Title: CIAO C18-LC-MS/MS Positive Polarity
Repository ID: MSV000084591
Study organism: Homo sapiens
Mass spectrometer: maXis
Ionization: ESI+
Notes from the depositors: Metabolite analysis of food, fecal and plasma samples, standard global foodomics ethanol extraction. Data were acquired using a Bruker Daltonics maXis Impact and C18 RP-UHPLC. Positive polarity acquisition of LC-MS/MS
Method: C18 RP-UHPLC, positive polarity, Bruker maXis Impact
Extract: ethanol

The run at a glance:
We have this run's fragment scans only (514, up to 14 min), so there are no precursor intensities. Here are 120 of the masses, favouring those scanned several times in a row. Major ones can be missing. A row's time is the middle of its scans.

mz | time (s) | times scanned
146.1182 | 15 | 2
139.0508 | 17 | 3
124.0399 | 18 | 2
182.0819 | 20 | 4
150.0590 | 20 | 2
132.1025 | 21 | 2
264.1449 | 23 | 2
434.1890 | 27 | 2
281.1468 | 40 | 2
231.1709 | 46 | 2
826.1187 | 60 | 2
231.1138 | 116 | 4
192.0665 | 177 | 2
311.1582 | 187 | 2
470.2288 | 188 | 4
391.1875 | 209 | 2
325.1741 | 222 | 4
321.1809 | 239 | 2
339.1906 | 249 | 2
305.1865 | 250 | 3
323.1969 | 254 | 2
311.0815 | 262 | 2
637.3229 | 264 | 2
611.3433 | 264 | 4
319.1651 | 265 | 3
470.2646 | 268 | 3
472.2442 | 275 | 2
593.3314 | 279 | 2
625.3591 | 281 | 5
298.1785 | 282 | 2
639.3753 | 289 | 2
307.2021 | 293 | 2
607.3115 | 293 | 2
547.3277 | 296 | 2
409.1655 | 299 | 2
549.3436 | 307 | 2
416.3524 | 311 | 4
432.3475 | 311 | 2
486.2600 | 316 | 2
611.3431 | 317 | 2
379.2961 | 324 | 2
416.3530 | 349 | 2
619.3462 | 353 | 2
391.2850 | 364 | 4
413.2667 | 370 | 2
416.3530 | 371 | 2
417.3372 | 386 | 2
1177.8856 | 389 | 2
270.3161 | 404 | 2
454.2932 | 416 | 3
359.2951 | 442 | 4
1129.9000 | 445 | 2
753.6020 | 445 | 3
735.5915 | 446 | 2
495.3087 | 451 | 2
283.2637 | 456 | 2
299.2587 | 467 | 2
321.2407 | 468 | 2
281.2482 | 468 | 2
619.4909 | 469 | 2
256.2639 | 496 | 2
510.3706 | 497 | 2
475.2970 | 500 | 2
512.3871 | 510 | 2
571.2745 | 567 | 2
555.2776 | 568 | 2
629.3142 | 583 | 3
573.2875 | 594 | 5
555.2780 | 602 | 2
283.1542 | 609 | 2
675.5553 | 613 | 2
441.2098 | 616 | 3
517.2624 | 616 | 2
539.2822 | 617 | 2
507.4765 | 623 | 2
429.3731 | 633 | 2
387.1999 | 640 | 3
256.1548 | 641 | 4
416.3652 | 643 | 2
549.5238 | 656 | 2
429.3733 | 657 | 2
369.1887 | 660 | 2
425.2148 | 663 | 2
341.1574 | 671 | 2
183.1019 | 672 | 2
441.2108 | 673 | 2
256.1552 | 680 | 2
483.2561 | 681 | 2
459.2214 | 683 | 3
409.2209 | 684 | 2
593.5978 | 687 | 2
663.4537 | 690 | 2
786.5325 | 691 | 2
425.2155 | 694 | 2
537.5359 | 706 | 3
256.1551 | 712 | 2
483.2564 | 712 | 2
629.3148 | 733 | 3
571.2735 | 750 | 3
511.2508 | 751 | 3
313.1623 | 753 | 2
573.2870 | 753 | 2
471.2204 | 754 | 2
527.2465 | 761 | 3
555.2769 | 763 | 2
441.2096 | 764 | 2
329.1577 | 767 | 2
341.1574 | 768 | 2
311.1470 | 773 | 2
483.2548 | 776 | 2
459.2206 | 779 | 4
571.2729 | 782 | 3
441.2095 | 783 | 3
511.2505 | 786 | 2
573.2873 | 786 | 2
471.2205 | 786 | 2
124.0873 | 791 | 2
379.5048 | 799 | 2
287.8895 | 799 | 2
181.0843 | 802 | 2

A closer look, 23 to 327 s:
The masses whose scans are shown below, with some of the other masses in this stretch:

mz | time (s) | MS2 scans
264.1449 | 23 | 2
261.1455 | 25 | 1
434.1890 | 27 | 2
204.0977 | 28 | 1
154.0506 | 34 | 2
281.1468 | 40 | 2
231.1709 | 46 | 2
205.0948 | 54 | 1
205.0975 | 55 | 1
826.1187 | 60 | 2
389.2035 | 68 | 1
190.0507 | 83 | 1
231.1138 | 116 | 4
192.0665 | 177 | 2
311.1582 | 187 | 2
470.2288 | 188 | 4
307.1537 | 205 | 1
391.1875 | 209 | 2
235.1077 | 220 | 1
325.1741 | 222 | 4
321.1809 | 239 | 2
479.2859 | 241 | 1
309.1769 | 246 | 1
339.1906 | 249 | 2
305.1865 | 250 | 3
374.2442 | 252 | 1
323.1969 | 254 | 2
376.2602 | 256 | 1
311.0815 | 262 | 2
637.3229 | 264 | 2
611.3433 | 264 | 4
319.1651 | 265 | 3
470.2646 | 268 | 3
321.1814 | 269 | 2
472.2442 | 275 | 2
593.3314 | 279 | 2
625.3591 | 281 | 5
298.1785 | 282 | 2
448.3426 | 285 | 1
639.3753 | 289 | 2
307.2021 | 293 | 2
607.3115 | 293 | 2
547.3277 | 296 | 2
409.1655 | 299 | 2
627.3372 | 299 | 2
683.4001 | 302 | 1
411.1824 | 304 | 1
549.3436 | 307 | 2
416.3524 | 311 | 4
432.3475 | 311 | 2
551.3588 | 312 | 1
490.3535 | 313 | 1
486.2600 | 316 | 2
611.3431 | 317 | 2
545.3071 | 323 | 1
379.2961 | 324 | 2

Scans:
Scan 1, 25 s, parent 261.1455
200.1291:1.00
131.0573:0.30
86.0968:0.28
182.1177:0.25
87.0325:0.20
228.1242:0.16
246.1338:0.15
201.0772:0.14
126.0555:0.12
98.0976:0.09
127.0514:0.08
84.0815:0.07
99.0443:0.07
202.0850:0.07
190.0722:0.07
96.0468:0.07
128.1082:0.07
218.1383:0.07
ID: Tentative composition C11H21N2O5+.
Fragment ions: 218.1383 C10H20NO4+ (loss of HNCO); 201.0772 C9H13O5+ (loss of C2H8N2); 200.1291 C10H18NO3+ (loss of CH3NO2); 190.0722 C7H12NO5+ (loss of C4H9N); 182.1177 C10H16NO2+ (loss of CH5NO3); 128.1082 C7H14NO+ (loss of C4H7NO4); 127.0514 C5H7N2O2+ (loss of C6H14O3); 126.0555 C6H8NO2+ (loss of C5H13NO3); 99.0443 C5H7O2+ (loss of C6H14N2O3); 98.0976 C6H12N+ (loss of C5H9NO5); 86.0968 C5H12N+ (loss of C6H9NO5); 84.0815 C5H10N+ (loss of C6H11NO5)

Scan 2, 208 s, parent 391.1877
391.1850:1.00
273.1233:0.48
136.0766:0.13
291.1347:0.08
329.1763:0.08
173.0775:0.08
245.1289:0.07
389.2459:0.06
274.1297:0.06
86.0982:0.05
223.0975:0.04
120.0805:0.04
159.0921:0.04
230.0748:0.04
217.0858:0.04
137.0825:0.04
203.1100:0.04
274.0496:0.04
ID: Precursor loses C6H10O4 to 245.1289. Fragments with one fitting formula: 159.0921 C10H11N2+. Tentative formulas, best first: C20H27N2O6+ 0.16. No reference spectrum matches.

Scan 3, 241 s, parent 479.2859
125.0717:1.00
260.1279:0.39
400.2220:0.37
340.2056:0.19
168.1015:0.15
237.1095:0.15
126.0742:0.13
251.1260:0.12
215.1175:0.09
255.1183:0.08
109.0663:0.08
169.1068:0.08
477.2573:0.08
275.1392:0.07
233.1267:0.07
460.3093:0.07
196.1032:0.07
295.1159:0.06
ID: Fragments with one fitting formula: 109.0663 C7H9O+. Formula: undetermined. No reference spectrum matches.

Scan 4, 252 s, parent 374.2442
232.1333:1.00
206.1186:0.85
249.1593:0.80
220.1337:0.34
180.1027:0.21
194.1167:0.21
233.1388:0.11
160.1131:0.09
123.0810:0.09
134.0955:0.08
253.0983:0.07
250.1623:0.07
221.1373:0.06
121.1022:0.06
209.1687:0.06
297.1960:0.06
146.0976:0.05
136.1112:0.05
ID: Likely formula C21H31N3O3 ([M+H]+, ion C21H32N3O3+).
Fragment ions: 297.1960 C19H25N2O+ (loss of C2H7NO2); 249.1593 C14H21N2O2+ (loss of C7H11NO); 232.1333 C14H18NO2+ (loss of C7H14N2O); 220.1337 C13H18NO2+ (loss of C8H14N2O); 206.1186 C12H16NO2+ (loss of C9H16N2O); 180.1027 C10H14NO2+ (loss of C11H18N2O); 160.1131 C11H14N+; 146.0976 C10H12N+

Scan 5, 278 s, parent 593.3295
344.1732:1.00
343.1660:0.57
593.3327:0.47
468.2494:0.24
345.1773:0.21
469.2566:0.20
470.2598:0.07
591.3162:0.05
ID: Likely formula C33H44N4O6 ([M+H]+, ion C33H45N4O6+). Likely class: Tetrapyrroles and derivatives.
Chance of each structure for C33H44N4O6 [M+H]+: CCC1=C(C)C(Cc2[nH]c(C=C3N=C(CC4NC(=O)C(C)C4CC)C(C)=C3CCC(=O)O)c(CCC(=O)O)c2C)NC1=O (in silico) 16%; none of these 84%
Fragment ions: 593.3327 C33H45N4O6+ precursor; 469.2566 C26H35N3O5+•; 468.2494 C26H34N3O5+ (loss of C7H11NO); 344.1732 C19H24N2O4+•; 343.1660 C19H23N2O4+

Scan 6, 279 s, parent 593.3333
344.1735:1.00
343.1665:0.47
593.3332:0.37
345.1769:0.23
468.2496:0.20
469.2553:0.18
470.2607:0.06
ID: Likely formula C33H44N4O6 ([M+H]+, ion C33H45N4O6+).
Chance of each structure for C33H44N4O6 [M+H]+: CCC1=C(C)C(Cc2[nH]c(C=C3N=C(CC4NC(=O)C(C)C4CC)C(C)=C3CCC(=O)O)c(CCC(=O)O)c2C)NC1=O (in silico) 16%; none of these 84%
Fragment ions: 593.3332 C33H45N4O6+ precursor; 468.2496 C26H34N3O5+ (loss of C7H11NO); 344.1735 C19H24N2O4+•; 343.1665 C19H23N2O4+

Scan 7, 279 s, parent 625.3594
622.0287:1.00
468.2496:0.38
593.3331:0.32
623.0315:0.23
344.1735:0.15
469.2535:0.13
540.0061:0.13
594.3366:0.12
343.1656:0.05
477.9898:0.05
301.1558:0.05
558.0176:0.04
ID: Ion formula C34H49N4O7+; adduct and structure open. A better scan would help confirm this. Some main peaks are unassigned, so the spectrum may be mixed.

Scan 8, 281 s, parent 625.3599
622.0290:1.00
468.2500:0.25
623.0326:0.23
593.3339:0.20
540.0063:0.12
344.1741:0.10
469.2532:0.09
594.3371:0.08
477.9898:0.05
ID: Ion formula C34H49N4O7+; adduct and structure open. A better scan would help confirm this. Some main peaks are unassigned, so the spectrum may be mixed.

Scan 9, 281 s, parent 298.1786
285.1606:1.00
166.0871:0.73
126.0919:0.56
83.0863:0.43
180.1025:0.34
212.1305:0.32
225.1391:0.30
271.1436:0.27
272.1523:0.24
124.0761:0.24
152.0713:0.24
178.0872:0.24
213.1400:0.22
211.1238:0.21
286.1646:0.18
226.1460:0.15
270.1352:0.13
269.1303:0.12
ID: Fragments with one fitting formula: 83.0863 C6H11+. Formula: undetermined. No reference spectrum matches.

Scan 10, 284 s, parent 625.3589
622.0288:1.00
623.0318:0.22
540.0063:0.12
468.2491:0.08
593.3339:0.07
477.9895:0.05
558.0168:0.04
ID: Tentative composition C34H49N4O7+. A better scan would help confirm this. Some main peaks are unassigned, so the spectrum may be mixed.

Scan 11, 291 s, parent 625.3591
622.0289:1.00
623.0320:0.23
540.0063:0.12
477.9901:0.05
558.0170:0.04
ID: Tentative composition C34H49N4O7+. A better scan would help confirm this. Some main peaks are unassigned, so the spectrum may be mixed.

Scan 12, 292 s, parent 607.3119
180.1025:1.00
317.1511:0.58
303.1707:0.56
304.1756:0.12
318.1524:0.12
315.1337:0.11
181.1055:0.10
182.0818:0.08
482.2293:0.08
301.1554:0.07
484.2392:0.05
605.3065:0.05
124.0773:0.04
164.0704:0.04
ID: Likely formula C33H42N4O7 ([M+H]+, ion C33H43N4O7+). Likely class: Tetrapyrroles and derivatives.
Fragment ions: 482.2293 C26H32N3O6+ (loss of C7H11NO); 317.1511 C17H21N2O4+; 315.1337 C17H19N2O4+; 303.1707 C17H23N2O3+; 301.1554 C17H21N2O3+; 182.0818 C9H12NO3+; 180.1025 C10H14NO2+; 164.0704 C9H10NO2+; 124.0773 C7H10NO+

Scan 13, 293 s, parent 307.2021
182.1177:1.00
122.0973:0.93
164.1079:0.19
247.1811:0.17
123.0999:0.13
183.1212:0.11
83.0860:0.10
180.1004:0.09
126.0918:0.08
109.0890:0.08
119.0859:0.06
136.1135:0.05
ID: Tentative composition C17H27N2O3+.
Fragment ions: 247.1811 C15H23N2O+ (loss of C2H4O2); 182.1177 C10H16NO2+ (loss of C7H11NO); 164.1079 C10H14NO+ (loss of C7H13NO2); 136.1135 C9H14N+ (loss of C8H13NO3); 126.0918 C7H12NO+ (loss of C10H15NO2); 122.0973 C8H12N+ (loss of C9H15NO3); 119.0859 C9H11+ (loss of C8H16N2O3); 83.0860 C6H11+

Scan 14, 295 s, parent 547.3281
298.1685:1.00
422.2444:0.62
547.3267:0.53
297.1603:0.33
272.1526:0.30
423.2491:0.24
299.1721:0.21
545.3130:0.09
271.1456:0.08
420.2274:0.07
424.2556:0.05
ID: Tentative composition C32H43N4O4+. A better scan would help confirm this.
Fragment ions: 547.3267 C32H43N4O4+ precursor; 422.2444 C25H32N3O3+ (loss of C7H11NO); 420.2274 C25H30N3O3+ (loss of C7H13NO); 298.1685 C18H22N2O2+•; 297.1603 C18H21N2O2+; 272.1526 C16H20N2O2+•; 271.1456 C16H19N2O2+

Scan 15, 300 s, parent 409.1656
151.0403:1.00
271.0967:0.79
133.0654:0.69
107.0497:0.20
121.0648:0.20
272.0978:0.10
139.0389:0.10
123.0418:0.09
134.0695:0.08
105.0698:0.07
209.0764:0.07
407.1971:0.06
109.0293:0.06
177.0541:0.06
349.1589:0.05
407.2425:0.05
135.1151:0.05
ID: Fragments with one fitting formula: 109.0293 C6H5O2+, 105.0698 C8H9+. Formula: undetermined. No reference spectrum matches.

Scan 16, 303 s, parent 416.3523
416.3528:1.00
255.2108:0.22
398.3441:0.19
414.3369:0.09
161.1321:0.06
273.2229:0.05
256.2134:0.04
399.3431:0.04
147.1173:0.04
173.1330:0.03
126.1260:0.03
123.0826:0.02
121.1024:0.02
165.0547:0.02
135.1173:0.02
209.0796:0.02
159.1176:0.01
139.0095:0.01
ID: Tentative: Tomatidine (C27H45NO2, [M+H]+), CC1CCC2(NC1)OC1CC3C4CCC5CC(O)CCC5(C)C4CCC3(C)C1C2C, or a close isomer.
Fragment ions: 416.3528 C27H46NO2+ precursor; 398.3441 C27H44NO+ (loss of H2O); 273.2229 C19H29O+ (loss of C8H17NO); 255.2108 C19H27+ (loss of C8H19NO2); 173.1330 C13H17+; 159.1176 C12H15+; 147.1173 C11H15+; 135.1173 C10H15+

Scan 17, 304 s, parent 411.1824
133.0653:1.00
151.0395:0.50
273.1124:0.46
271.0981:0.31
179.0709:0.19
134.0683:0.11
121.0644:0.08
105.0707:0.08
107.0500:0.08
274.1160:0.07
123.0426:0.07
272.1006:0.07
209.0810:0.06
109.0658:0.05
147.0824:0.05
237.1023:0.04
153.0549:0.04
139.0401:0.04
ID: Fragments with one fitting formula: 109.0658 C7H9O+, 107.0500 C7H7O+, 105.0707 C8H9+. Formula: undetermined. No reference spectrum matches.

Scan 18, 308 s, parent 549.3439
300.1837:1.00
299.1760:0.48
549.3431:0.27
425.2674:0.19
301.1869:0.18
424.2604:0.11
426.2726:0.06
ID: Likely formula C32H44N4O4 ([M+H]+, ion C32H45N4O4+). Likely class: Tetrapyrroles and derivatives. A better scan would help confirm this.
Fragment ions: 549.3431 C32H45N4O4+ precursor; 425.2674 C25H35N3O3+•; 424.2604 C25H34N3O3+ (loss of C7H11NO); 300.1837 C18H24N2O2+•; 299.1760 C18H23N2O2+

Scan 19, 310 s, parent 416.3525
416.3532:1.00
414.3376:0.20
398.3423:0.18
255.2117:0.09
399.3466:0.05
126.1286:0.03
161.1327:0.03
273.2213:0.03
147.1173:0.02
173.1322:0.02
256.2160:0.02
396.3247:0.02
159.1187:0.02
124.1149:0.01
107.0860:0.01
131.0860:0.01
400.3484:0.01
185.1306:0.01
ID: [M+H]+ of C27H45NO2; best candidate, uncertain: Tomatidine, CC1CCC2(NC1)OC1CC3C4CCC5CC(O)CCC5(C)C4CCC3(C)C1C2C. Likely class: Steroids and steroid derivatives.
Chance of each structure for C27H45NO2 [M+H]+: Tomatidine, CC1CCC2(NC1)OC1CC3C4CCC5CC(O)CCC5(C)C4CCC3(C)C1C2C 63%; COC1CCC2C(CCC3C2CCC2(C)C3CC3OC4(CCC(C)CN4)C(C)C32)C1 5%; CC1=C(CCC(C)CN)OC2CC3C4CCC5CC(O)CCC5(C)C4CCC3(C)C12 5%; none of these 27%
Fragment ions: 416.3532 C27H46NO2+ precursor; 398.3423 C27H44NO+ (loss of H2O); 273.2213 C19H29O+ (loss of C8H17NO); 255.2117 C19H27+ (loss of C8H19NO2); 173.1322 C13H17+; 161.1327 C12H17+; 147.1173 C11H15+; 131.0860 C10H11+; 126.1286 C8H16N+; 107.0860 C8H11+

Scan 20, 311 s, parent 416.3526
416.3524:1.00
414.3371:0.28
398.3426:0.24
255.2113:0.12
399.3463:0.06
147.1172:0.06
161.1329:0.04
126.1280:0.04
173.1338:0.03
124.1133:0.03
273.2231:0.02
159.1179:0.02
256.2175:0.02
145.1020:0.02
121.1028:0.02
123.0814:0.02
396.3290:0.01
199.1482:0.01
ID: [M+H]+ of C27H45NO2; best candidate, uncertain: Tomatidine, CC1CCC2(NC1)OC1CC3C4CCC5CC(O)CCC5(C)C4CCC3(C)C1C2C. Likely class: Steroids and steroid derivatives.
Chance of each structure for C27H45NO2 [M+H]+: Tomatidine, CC1CCC2(NC1)OC1CC3C4CCC5CC(O)CCC5(C)C4CCC3(C)C1C2C 62%; COC1CCC2C(CCC3C2CCC2(C)C3CC3OC4(CCC(C)CN4)C(C)C32)C1 5%; CC1=C(CCC(C)CN)OC2CC3C4CCC5CC(O)CCC5(C)C4CCC3(C)C12 5%; none of these 28%
Fragment ions: 416.3524 C27H46NO2+ precursor; 398.3426 C27H44NO+ (loss of H2O); 273.2231 C19H29O+ (loss of C8H17NO); 255.2113 C19H27+ (loss of C8H19NO2); 199.1482 C15H19+; 173.1338 C13H17+; 161.1329 C12H17+; 159.1179 C12H15+; 147.1172 C11H15+; 145.1020 C11H13+; 126.1280 C8H16N+; 124.1133 C8H14N+

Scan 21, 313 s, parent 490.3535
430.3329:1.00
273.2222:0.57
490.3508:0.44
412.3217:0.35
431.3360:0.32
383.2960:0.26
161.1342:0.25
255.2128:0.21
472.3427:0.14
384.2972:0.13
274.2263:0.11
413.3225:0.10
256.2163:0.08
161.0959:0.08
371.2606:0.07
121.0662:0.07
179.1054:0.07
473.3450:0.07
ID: Likely formula C29H47NO5 ([M+H]+, ion C29H48NO5+).
Chance of each structure for C29H47NO5 [M+H]+: CC(=O)OC1CC(CO)CNC12OC1CC3C4CCC5CC(O)CCC5(C)C4CCC3(C)C1C2C (in silico) 15%; CC(=O)OC1CCC2(C)C(CCC3C2CCC2(C)C3CC3OC4(NCC(CO)CC4O)C(C)C32)C1 (in silico) 3%; none of these 82%
Fragment ions: 490.3508 C29H48NO5+ precursor; 472.3427 C29H46NO4+ (loss of H2O); 430.3329 C27H44NO3+ (loss of C2H4O2); 412.3217 C27H42NO2+ (loss of C2H6O3); 383.2960 C26H39O2+ (loss of C3H9NO3); 371.2606 C24H35O3+ (loss of C5H13NO2); 273.2222 C19H29O+; 255.2128 C19H27+; 161.1342 C12H17+; 161.0959 C11H13O+; 121.0662 C8H9O+

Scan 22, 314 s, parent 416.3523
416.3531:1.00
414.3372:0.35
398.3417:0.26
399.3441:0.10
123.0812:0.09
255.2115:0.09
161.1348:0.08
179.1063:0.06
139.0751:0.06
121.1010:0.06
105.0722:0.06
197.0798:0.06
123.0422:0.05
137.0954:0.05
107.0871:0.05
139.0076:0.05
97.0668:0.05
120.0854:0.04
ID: Ion formula C27H46NO2+; adduct and structure open.

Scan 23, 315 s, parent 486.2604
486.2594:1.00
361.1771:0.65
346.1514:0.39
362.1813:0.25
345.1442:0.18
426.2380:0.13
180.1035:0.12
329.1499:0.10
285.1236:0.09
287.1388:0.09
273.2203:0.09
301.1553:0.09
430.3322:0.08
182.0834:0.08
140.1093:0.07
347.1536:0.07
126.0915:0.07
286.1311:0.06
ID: Likely formula C26H35N3O6 ([M+H]+, ion C26H36N3O6+).
Fragment ions: 486.2594 C26H36N3O6+ precursor; 426.2380 C24H32N3O4+ (loss of C2H4O2); 361.1771 C19H25N2O5+ (loss of C7H11NO); 345.1442 C18H21N2O5+ (loss of C8H15NO); 329.1499 C18H21N2O4+ (loss of C8H15NO2); 301.1553 C17H21N2O3+ (loss of C9H15NO3); 287.1388 C16H19N2O3+ (loss of C10H17NO3); 286.1311 C13H20NO6+; 285.1236 C16H17N2O3+; 273.2203 C14H29N2O3+; 180.1035 C10H14NO2+; 126.0915 C7H12NO+

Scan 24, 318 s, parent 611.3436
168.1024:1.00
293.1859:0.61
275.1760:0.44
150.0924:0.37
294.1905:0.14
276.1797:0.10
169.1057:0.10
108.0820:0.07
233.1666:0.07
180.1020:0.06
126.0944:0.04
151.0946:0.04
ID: Tentative composition C33H47N4O7+. Likely class: Tetrapyrroles and derivatives.
Fragment ions: 293.1859 C16H25N2O3+; 275.1760 C16H23N2O2+; 233.1666 C14H21N2O+; 180.1020 C10H14NO2+; 168.1024 C9H14NO2+; 150.0924 C9H12NO+; 108.0820 C7H10N+

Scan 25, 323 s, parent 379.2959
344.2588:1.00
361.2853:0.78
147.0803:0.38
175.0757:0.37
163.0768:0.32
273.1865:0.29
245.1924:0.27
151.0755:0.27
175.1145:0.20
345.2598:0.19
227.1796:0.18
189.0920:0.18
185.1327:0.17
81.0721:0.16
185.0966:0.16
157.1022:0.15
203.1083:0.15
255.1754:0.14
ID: Tentative composition C22H39N2O3+.
Fragment ions: 361.2853 C22H37N2O2+ (loss of H2O); 344.2588 C22H34NO2+ (loss of H2O + NH3); 245.1924 C17H25O+ (loss of C5H14N2O2); 203.1083 C13H15O2+; 189.0920 C12H13O2+; 185.1327 C14H17+; 185.0966 C13H13O+; 175.0757 C11H11O2+; 163.0768 C10H11O2+; 157.1022 C12H13+; 151.0755 C9H11O2+; 147.0803 C10H11O+

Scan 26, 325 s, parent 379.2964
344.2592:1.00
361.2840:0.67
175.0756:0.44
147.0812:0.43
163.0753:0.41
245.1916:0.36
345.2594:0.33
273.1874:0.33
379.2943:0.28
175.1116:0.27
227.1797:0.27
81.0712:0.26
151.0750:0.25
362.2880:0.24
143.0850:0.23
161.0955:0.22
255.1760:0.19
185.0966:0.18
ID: Tentative composition C22H39N2O3+.
Fragment ions: 379.2943 C22H39N2O3+ precursor; 344.2592 C22H34NO2+ (loss of H2O + NH3); 245.1916 C17H25O+ (loss of C5H14N2O2); 185.0966 C13H13O+; 175.1116 C12H15O+; 175.0756 C11H11O2+; 163.0753 C10H11O2+; 151.0750 C9H11O2+; 147.0812 C10H11O+; 81.0712 C6H9+

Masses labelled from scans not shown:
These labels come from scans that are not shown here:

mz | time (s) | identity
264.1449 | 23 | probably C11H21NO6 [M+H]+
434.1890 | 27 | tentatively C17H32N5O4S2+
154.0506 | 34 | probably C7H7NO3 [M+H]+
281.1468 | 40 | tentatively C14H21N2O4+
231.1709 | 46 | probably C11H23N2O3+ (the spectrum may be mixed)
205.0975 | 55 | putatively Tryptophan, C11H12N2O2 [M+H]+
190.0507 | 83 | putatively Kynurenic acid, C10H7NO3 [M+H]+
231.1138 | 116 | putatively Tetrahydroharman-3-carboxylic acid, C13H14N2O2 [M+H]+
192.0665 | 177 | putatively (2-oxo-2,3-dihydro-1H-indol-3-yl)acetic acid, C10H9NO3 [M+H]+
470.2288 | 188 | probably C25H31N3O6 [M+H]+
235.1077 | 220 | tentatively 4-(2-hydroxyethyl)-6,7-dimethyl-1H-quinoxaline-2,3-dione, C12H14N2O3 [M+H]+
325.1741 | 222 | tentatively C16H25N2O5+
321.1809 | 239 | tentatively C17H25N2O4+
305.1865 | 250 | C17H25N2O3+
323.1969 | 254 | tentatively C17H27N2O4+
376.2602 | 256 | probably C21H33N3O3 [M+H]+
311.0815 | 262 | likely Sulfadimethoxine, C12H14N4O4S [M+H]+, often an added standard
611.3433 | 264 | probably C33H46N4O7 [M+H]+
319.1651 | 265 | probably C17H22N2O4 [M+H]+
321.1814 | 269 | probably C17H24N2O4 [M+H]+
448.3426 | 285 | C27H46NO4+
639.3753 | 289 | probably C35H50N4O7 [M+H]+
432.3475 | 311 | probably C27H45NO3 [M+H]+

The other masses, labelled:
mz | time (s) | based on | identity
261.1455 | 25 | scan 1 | tentatively C11H21N2O5+
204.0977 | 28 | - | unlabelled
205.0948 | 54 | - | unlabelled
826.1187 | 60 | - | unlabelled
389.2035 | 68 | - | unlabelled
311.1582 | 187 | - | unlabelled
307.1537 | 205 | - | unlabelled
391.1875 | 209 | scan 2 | unlabelled
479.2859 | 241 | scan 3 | unlabelled
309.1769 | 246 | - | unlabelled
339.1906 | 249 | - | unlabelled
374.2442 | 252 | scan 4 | probably C21H31N3O3 [M+H]+
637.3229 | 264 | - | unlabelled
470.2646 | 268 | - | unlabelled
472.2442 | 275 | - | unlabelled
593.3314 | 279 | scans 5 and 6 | probably C33H44N4O6 [M+H]+
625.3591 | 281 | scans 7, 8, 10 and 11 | probably C34H49N4O7+ (the spectrum may be mixed)
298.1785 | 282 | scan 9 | unlabelled
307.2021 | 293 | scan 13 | tentatively C17H27N2O3+
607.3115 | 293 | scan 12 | probably C33H42N4O7 [M+H]+
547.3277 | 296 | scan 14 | tentatively C32H43N4O4+
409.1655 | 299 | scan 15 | unlabelled
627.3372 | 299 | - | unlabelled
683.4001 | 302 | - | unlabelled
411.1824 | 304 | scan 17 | unlabelled
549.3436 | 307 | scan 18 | probably C32H44N4O4 [M+H]+
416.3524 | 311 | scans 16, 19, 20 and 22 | tentatively Tomatidine or an isomer, C27H45NO2 [M+H]+
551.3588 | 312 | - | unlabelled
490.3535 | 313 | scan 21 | probably C29H47NO5 [M+H]+
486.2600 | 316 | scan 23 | probably C26H35N3O6 [M+H]+
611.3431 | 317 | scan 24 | tentatively C33H47N4O7+
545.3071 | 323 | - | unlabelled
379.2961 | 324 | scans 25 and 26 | tentatively C22H39N2O3+